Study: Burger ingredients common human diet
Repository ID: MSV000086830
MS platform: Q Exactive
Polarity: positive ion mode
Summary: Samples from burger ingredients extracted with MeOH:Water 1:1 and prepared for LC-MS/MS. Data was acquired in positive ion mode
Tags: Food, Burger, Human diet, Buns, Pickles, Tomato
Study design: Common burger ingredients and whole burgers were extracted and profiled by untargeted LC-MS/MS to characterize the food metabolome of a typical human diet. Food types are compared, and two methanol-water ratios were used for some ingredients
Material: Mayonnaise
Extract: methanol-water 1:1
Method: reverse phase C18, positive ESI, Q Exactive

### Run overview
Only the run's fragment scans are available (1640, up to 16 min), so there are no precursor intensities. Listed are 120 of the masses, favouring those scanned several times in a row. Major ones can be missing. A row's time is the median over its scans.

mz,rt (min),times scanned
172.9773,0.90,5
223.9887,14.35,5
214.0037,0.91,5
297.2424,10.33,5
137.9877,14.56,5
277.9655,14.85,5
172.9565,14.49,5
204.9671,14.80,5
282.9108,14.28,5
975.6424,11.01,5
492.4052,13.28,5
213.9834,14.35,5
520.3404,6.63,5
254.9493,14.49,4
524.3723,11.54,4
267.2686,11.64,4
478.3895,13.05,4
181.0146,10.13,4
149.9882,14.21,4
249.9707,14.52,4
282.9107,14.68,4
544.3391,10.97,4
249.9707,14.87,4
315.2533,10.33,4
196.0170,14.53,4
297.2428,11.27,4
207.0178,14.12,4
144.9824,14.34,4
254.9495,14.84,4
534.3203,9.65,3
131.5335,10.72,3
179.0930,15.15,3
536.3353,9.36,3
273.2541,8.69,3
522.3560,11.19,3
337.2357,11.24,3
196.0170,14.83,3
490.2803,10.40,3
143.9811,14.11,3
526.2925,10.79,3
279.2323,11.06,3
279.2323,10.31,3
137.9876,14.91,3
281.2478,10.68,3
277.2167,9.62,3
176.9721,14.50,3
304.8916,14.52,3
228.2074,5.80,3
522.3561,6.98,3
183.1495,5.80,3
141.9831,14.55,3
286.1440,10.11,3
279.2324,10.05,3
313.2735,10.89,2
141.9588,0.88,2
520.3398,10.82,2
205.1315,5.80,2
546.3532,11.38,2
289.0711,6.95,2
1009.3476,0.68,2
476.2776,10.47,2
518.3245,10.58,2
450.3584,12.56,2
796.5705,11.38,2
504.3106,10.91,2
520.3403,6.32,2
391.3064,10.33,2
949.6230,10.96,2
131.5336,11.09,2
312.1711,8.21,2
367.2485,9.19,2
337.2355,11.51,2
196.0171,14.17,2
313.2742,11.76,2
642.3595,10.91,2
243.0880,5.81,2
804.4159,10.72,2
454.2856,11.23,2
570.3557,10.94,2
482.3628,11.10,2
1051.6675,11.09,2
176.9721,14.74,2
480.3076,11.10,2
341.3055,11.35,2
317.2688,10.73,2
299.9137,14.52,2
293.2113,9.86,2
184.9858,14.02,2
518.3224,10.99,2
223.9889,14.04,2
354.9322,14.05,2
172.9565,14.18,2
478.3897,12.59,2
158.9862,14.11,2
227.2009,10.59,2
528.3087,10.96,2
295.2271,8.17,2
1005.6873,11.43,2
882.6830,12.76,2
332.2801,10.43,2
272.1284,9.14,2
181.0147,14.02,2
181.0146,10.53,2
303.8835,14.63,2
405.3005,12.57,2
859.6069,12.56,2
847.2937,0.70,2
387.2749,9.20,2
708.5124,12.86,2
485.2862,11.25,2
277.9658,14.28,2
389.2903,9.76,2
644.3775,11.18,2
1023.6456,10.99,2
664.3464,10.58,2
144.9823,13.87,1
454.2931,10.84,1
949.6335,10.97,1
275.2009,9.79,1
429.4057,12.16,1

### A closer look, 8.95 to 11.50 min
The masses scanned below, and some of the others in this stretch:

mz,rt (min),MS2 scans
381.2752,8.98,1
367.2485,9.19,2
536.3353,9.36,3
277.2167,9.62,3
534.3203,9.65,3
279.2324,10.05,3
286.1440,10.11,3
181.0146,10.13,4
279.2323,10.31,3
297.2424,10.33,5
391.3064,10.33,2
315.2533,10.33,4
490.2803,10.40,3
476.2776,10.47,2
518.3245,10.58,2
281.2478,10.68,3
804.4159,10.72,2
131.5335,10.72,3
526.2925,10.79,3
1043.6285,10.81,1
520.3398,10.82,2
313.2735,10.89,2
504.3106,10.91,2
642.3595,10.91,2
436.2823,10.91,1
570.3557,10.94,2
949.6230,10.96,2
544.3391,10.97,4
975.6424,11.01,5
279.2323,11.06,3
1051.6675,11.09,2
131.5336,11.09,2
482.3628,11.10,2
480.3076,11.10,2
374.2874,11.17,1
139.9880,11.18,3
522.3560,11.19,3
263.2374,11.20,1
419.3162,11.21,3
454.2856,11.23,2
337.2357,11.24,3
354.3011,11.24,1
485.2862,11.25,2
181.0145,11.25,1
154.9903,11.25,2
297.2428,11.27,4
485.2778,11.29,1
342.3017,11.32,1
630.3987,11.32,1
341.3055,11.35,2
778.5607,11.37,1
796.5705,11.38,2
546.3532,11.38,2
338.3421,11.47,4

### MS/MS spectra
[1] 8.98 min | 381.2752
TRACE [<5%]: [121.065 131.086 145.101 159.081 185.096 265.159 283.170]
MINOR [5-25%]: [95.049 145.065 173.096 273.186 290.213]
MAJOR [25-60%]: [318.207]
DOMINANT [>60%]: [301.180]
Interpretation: Formula candidates: C21H37N2O4+ 0.28. Small ions: 95.049 C6H7O+.

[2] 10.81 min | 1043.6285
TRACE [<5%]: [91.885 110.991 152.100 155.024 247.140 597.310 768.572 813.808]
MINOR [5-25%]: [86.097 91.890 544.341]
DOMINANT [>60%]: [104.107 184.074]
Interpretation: Small ions: 104.107 C5H14NO+, 86.097 C5H12N+.

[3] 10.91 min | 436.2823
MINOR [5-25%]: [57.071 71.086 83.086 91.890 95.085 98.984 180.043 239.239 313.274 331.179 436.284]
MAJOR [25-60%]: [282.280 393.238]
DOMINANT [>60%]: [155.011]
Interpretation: Probably LPE 16:0, C21H44NO7P, as [M+H-H2O]+.
Assigned peaks: m/z 436.284 C21H43NO6P+ (precursor) | m/z 313.274 C19H37O3+ | m/z 282.280 C18H36NO+ | m/z 180.043 C5H11NO4P+ | m/z 155.011 C3H8O5P+ | m/z 98.984 H4O4P+ | m/z 95.085 C7H11+ | m/z 83.086 C6H11+ | m/z 71.086 C5H11+ | m/z 57.071 C4H9+

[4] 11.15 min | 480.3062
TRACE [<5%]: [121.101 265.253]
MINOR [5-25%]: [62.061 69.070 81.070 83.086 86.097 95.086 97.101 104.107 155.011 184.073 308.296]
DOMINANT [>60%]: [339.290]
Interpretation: Formula candidates: C25H42N3O6+ 0.21. Small ions: 104.107 C5H14NO+, 97.101 C7H13+, 95.086 C7H11+, 86.097 C5H12N+, 83.086 C6H11+, 81.070 C6H9+, 69.070 C5H9+, 62.061 C2H8NO+.

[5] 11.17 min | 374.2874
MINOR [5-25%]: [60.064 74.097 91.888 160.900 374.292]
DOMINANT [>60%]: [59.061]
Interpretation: Small ions: 74.097 C4H12N+, 59.061 C2H7N2+.

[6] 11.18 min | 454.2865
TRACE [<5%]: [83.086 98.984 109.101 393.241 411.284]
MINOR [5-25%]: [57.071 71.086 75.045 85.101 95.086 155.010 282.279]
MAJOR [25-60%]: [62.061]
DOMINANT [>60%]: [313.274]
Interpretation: Small ions: 95.086 C7H11+, 85.101 C6H13+, 75.045 C3H7O2+, 71.086 C5H11+, 62.061 C2H8NO+.

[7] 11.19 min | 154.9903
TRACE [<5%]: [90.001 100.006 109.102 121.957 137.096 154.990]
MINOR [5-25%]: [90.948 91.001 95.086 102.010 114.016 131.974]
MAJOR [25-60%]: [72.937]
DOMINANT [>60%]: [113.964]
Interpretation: Probably not a sample metabolite as such: iron adduct ion, FeC4H7N2O+.

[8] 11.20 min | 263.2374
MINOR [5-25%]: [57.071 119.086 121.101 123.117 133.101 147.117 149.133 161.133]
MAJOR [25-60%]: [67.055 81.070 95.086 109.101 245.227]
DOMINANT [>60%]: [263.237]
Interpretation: Composition C18H31O+; not identified further. Likely class: Fatty Acyls.
Assigned peaks: m/z 263.237 C18H31O+ (precursor) | m/z 245.227 C18H29+ loss of H2O | m/z 161.133 C12H17+ | m/z 149.133 C11H17+ | m/z 147.117 C11H15+ | m/z 133.101 C10H13+ | m/z 123.117 C9H15+ | m/z 121.101 C9H13+ | m/z 119.086 C9H11+ | m/z 109.101 C8H13+ | m/z 95.086 C7H11+ | m/z 81.070 C6H9+ | m/z 67.055 C5H7+ | m/z 57.071 C4H9+

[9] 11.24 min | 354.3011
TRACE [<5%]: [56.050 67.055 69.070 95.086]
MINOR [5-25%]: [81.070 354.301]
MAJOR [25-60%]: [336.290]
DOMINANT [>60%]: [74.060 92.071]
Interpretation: Probably FA 18:2 amide of serinol, C21H39NO3, as [M+H]+.
Assigned peaks: m/z 354.301 C21H40NO3+ (precursor) | m/z 336.290 C21H38NO2+ loss of H2O | m/z 95.086 C7H11+ | m/z 92.071 C3H10NO2+ | m/z 81.070 C6H9+ | m/z 74.060 C3H8NO+

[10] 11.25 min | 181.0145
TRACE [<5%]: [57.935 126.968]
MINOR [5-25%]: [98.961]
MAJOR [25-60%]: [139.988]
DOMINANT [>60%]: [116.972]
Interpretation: Likely inorganic or metal-containing ion.

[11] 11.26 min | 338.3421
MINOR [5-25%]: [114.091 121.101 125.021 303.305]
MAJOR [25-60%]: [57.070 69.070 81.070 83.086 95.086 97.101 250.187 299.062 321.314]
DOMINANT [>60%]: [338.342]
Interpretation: A weak lead: FA 22:1 amide, C22H43NO, [M+H]+.
Assigned peaks: m/z 338.342 C22H44NO+ (precursor) | m/z 303.305 C22H39+ loss of H2O + NH3 | m/z 121.101 C9H13+ | m/z 114.091 C6H12NO+ | m/z 97.101 C7H13+ | m/z 95.086 C7H11+ | m/z 83.086 C6H11+ | m/z 81.070 C6H9+ | m/z 69.070 C5H9+ | m/z 57.070 C4H9+

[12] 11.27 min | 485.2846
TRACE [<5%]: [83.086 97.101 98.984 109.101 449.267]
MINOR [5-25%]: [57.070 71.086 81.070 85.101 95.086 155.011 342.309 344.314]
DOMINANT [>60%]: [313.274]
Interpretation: Small ions: 95.086 C7H11+, 85.101 C6H13+, 81.070 C6H9+, 71.086 C5H11+, 57.070 C4H9+.

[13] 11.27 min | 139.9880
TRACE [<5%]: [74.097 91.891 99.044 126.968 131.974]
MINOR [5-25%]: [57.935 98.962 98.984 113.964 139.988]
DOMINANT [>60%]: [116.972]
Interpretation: Likely inorganic or metal-containing ion.

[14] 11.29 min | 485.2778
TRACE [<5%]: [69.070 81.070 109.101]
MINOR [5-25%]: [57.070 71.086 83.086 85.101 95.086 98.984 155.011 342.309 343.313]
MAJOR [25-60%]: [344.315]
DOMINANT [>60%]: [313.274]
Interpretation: Tentative composition C26H37N4O5+. The call may need more than this one scan.

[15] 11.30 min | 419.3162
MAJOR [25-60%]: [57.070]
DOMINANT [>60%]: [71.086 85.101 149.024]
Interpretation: Formula candidates: C26H43O4+ 0.90. If right, neutral C26H42O4, [M+H]+. If C26H43O4+: fragments: 149.024 C8H5O3+, 85.101 C6H13+, 71.086 C5H11+, 57.070 C4H9+.

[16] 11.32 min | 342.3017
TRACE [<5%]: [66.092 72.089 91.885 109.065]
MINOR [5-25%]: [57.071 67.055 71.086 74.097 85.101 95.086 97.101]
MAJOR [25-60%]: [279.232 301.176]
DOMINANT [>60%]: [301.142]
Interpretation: Small ions: 97.101 C7H13+, 95.086 C7H11+, 85.101 C6H13+, 74.097 C4H12N+, 71.086 C5H11+, 67.055 C5H7+.

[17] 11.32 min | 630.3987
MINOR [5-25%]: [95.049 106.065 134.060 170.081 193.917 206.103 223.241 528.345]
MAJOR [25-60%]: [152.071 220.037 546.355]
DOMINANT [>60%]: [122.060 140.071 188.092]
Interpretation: Formula candidates: C29H61NO11P+ 0.33; C34H57NNaO8+ 0.18. Small ions: 170.081 C8H12NO3+, 152.071 C8H10NO2+, 140.071 C7H10NO2+, 122.060 C7H8NO+, 106.065 C7H8N+, 95.049 C6H7O+.

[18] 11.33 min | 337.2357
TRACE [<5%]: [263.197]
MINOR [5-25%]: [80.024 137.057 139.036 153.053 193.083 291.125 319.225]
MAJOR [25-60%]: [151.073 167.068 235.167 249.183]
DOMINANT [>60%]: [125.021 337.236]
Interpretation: Tentative composition C18H34NaO4+. The call may need more than this one scan.
Assigned peaks: m/z 337.236 C18H34NaO4+ (precursor) | m/z 319.225 C18H32NaO3+ loss of H2O | m/z 249.183 C14H26NaO2+ loss of C4H8O2 | m/z 235.167 C13H24NaO2+ | m/z 193.083 C9H14NaO3+ | m/z 167.068 C7H12NaO3+ | m/z 153.053 C6H10NaO3+ | m/z 151.073 C7H12NaO2+ | m/z 139.036 C5H8NaO3+ | m/z 137.057 C6H10NaO2+ | m/z 125.021 C4H6NaO3+

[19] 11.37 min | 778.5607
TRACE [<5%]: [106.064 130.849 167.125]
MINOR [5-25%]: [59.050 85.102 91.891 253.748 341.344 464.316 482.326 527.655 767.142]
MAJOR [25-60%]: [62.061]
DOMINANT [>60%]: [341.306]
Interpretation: Small ions: 85.102 C6H13+, 62.061 C2H8NO+.

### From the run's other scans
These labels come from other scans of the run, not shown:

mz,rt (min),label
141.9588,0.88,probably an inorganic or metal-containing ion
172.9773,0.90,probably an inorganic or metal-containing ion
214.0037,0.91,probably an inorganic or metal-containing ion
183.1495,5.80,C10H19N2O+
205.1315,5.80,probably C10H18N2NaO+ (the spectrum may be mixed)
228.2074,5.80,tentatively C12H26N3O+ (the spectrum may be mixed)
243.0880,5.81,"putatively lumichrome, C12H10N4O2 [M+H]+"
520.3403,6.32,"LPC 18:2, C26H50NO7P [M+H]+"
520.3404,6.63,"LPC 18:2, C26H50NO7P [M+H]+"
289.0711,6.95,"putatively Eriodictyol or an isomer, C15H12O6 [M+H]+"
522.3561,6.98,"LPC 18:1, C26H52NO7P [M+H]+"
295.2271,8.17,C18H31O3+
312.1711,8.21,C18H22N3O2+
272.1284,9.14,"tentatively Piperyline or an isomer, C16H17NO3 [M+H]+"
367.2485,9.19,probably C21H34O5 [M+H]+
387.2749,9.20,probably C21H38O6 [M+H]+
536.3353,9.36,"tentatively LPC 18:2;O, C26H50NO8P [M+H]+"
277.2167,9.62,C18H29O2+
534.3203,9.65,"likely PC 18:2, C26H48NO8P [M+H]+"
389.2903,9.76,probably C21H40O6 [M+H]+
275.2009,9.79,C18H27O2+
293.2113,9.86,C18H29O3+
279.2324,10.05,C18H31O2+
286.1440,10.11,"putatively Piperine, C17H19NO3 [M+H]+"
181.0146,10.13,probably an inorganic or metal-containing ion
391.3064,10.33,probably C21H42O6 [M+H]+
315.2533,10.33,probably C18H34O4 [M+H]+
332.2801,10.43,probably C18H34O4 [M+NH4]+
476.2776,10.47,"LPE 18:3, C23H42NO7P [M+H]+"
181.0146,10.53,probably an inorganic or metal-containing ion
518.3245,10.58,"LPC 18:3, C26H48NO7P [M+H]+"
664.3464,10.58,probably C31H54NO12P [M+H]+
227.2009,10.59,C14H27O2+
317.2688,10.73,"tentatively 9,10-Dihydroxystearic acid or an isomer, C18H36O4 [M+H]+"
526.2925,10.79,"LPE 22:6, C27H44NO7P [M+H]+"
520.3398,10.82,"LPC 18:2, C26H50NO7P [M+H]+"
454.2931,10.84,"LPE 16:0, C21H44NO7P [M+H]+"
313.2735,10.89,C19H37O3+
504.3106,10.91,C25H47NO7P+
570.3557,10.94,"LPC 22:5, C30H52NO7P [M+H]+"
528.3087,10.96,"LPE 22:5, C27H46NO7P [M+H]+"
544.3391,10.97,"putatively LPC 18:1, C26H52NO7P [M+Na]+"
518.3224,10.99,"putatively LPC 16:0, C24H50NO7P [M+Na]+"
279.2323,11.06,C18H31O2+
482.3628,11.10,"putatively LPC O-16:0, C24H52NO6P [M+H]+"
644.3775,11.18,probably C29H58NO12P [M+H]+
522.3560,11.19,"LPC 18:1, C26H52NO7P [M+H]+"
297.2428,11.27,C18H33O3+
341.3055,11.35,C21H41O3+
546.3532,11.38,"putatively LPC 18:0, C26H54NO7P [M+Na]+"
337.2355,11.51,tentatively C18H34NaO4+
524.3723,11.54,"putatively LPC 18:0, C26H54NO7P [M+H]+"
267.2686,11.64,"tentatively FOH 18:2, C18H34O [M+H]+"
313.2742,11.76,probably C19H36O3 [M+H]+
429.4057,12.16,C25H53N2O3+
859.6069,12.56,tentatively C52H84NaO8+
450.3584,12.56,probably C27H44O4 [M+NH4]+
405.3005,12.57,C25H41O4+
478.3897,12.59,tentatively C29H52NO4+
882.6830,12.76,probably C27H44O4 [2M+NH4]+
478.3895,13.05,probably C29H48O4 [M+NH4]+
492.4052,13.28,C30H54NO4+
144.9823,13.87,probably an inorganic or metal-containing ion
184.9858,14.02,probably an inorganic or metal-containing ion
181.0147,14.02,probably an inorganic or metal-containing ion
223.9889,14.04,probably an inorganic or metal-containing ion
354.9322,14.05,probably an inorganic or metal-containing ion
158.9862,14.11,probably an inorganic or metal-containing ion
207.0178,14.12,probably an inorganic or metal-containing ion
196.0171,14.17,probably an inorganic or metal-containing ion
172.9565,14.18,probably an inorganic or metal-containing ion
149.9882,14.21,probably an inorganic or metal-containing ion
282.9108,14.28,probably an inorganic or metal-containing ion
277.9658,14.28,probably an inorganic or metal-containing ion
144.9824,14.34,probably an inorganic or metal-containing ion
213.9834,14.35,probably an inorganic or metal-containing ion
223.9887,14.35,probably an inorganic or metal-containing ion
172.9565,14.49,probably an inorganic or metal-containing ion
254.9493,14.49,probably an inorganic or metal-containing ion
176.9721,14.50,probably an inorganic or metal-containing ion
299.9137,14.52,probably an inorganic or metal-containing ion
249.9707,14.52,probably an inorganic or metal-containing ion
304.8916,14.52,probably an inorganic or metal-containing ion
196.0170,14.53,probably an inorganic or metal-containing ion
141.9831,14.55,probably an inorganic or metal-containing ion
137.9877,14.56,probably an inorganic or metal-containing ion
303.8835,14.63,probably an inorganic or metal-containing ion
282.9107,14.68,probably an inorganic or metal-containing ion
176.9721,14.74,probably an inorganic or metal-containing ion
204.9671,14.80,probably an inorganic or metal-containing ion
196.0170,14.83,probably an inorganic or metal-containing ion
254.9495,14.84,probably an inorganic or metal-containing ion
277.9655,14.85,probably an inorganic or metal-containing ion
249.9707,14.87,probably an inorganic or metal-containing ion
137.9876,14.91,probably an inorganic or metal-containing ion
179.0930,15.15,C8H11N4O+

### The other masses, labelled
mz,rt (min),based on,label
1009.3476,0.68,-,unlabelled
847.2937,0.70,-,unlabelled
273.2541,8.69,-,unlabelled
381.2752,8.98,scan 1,unlabelled
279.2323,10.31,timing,probably [M+H-2H2O]+ of the molecule that gives 315.2533 (C18H34O4)
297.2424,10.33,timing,probably [M+H-H2O]+ of the molecule that gives 315.2533 (C18H34O4)
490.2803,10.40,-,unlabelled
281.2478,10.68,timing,"probably [M+H-2H2O]+ of the molecule that gives 317.2688 (tentatively 9,10-Dihydroxystearic acid or an isomer)"
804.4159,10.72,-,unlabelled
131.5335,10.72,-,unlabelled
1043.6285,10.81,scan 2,unlabelled
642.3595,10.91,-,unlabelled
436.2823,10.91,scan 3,"likely LPE 16:0, C21H44NO7P [M+H-H2O]+"
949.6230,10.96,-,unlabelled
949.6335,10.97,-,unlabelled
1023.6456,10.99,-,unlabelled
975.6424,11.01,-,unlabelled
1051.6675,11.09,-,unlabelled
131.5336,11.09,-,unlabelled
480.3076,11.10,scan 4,unlabelled
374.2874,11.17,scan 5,unlabelled
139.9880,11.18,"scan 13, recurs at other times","probably an inorganic or metal-containing ion (perhaps background, or a peak's tail)"
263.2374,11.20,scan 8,C18H31O+
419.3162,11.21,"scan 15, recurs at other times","unlabelled (perhaps background, or a peak's tail)"
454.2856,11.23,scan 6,unlabelled
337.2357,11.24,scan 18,tentatively C18H34NaO4+
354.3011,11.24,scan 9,"likely FA 18:2 amide of serinol, C21H39NO3 [M+H]+"
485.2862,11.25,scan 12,unlabelled
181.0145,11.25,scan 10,probably an inorganic or metal-containing ion
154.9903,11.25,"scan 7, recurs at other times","probably an iron adduct ion (perhaps background, or a peak's tail)"
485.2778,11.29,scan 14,tentatively C26H37N4O5+
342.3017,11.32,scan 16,unlabelled
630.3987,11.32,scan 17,unlabelled
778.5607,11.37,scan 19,unlabelled
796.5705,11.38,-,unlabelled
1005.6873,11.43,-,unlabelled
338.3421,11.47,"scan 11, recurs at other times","tentatively FA 22:1 amide, C22H43NO [M+H]+, usually a lab contaminant (perhaps background, or a peak's tail)"
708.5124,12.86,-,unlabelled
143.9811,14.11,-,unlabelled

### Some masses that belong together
- At 10.33 min, 3 masses probably come from one molecule, C18H34O4: 315.2533 [M+H]+, 297.2424 [M+H-H2O]+ and 279.2323 [M+H-2H2O]+.
- At 10.73 min, 2 masses probably come from one molecule, tentatively 9,10-Dihydroxystearic acid or an isomer (C18H36O4): 317.2688 [M+H]+ and 281.2478 [M+H-2H2O]+.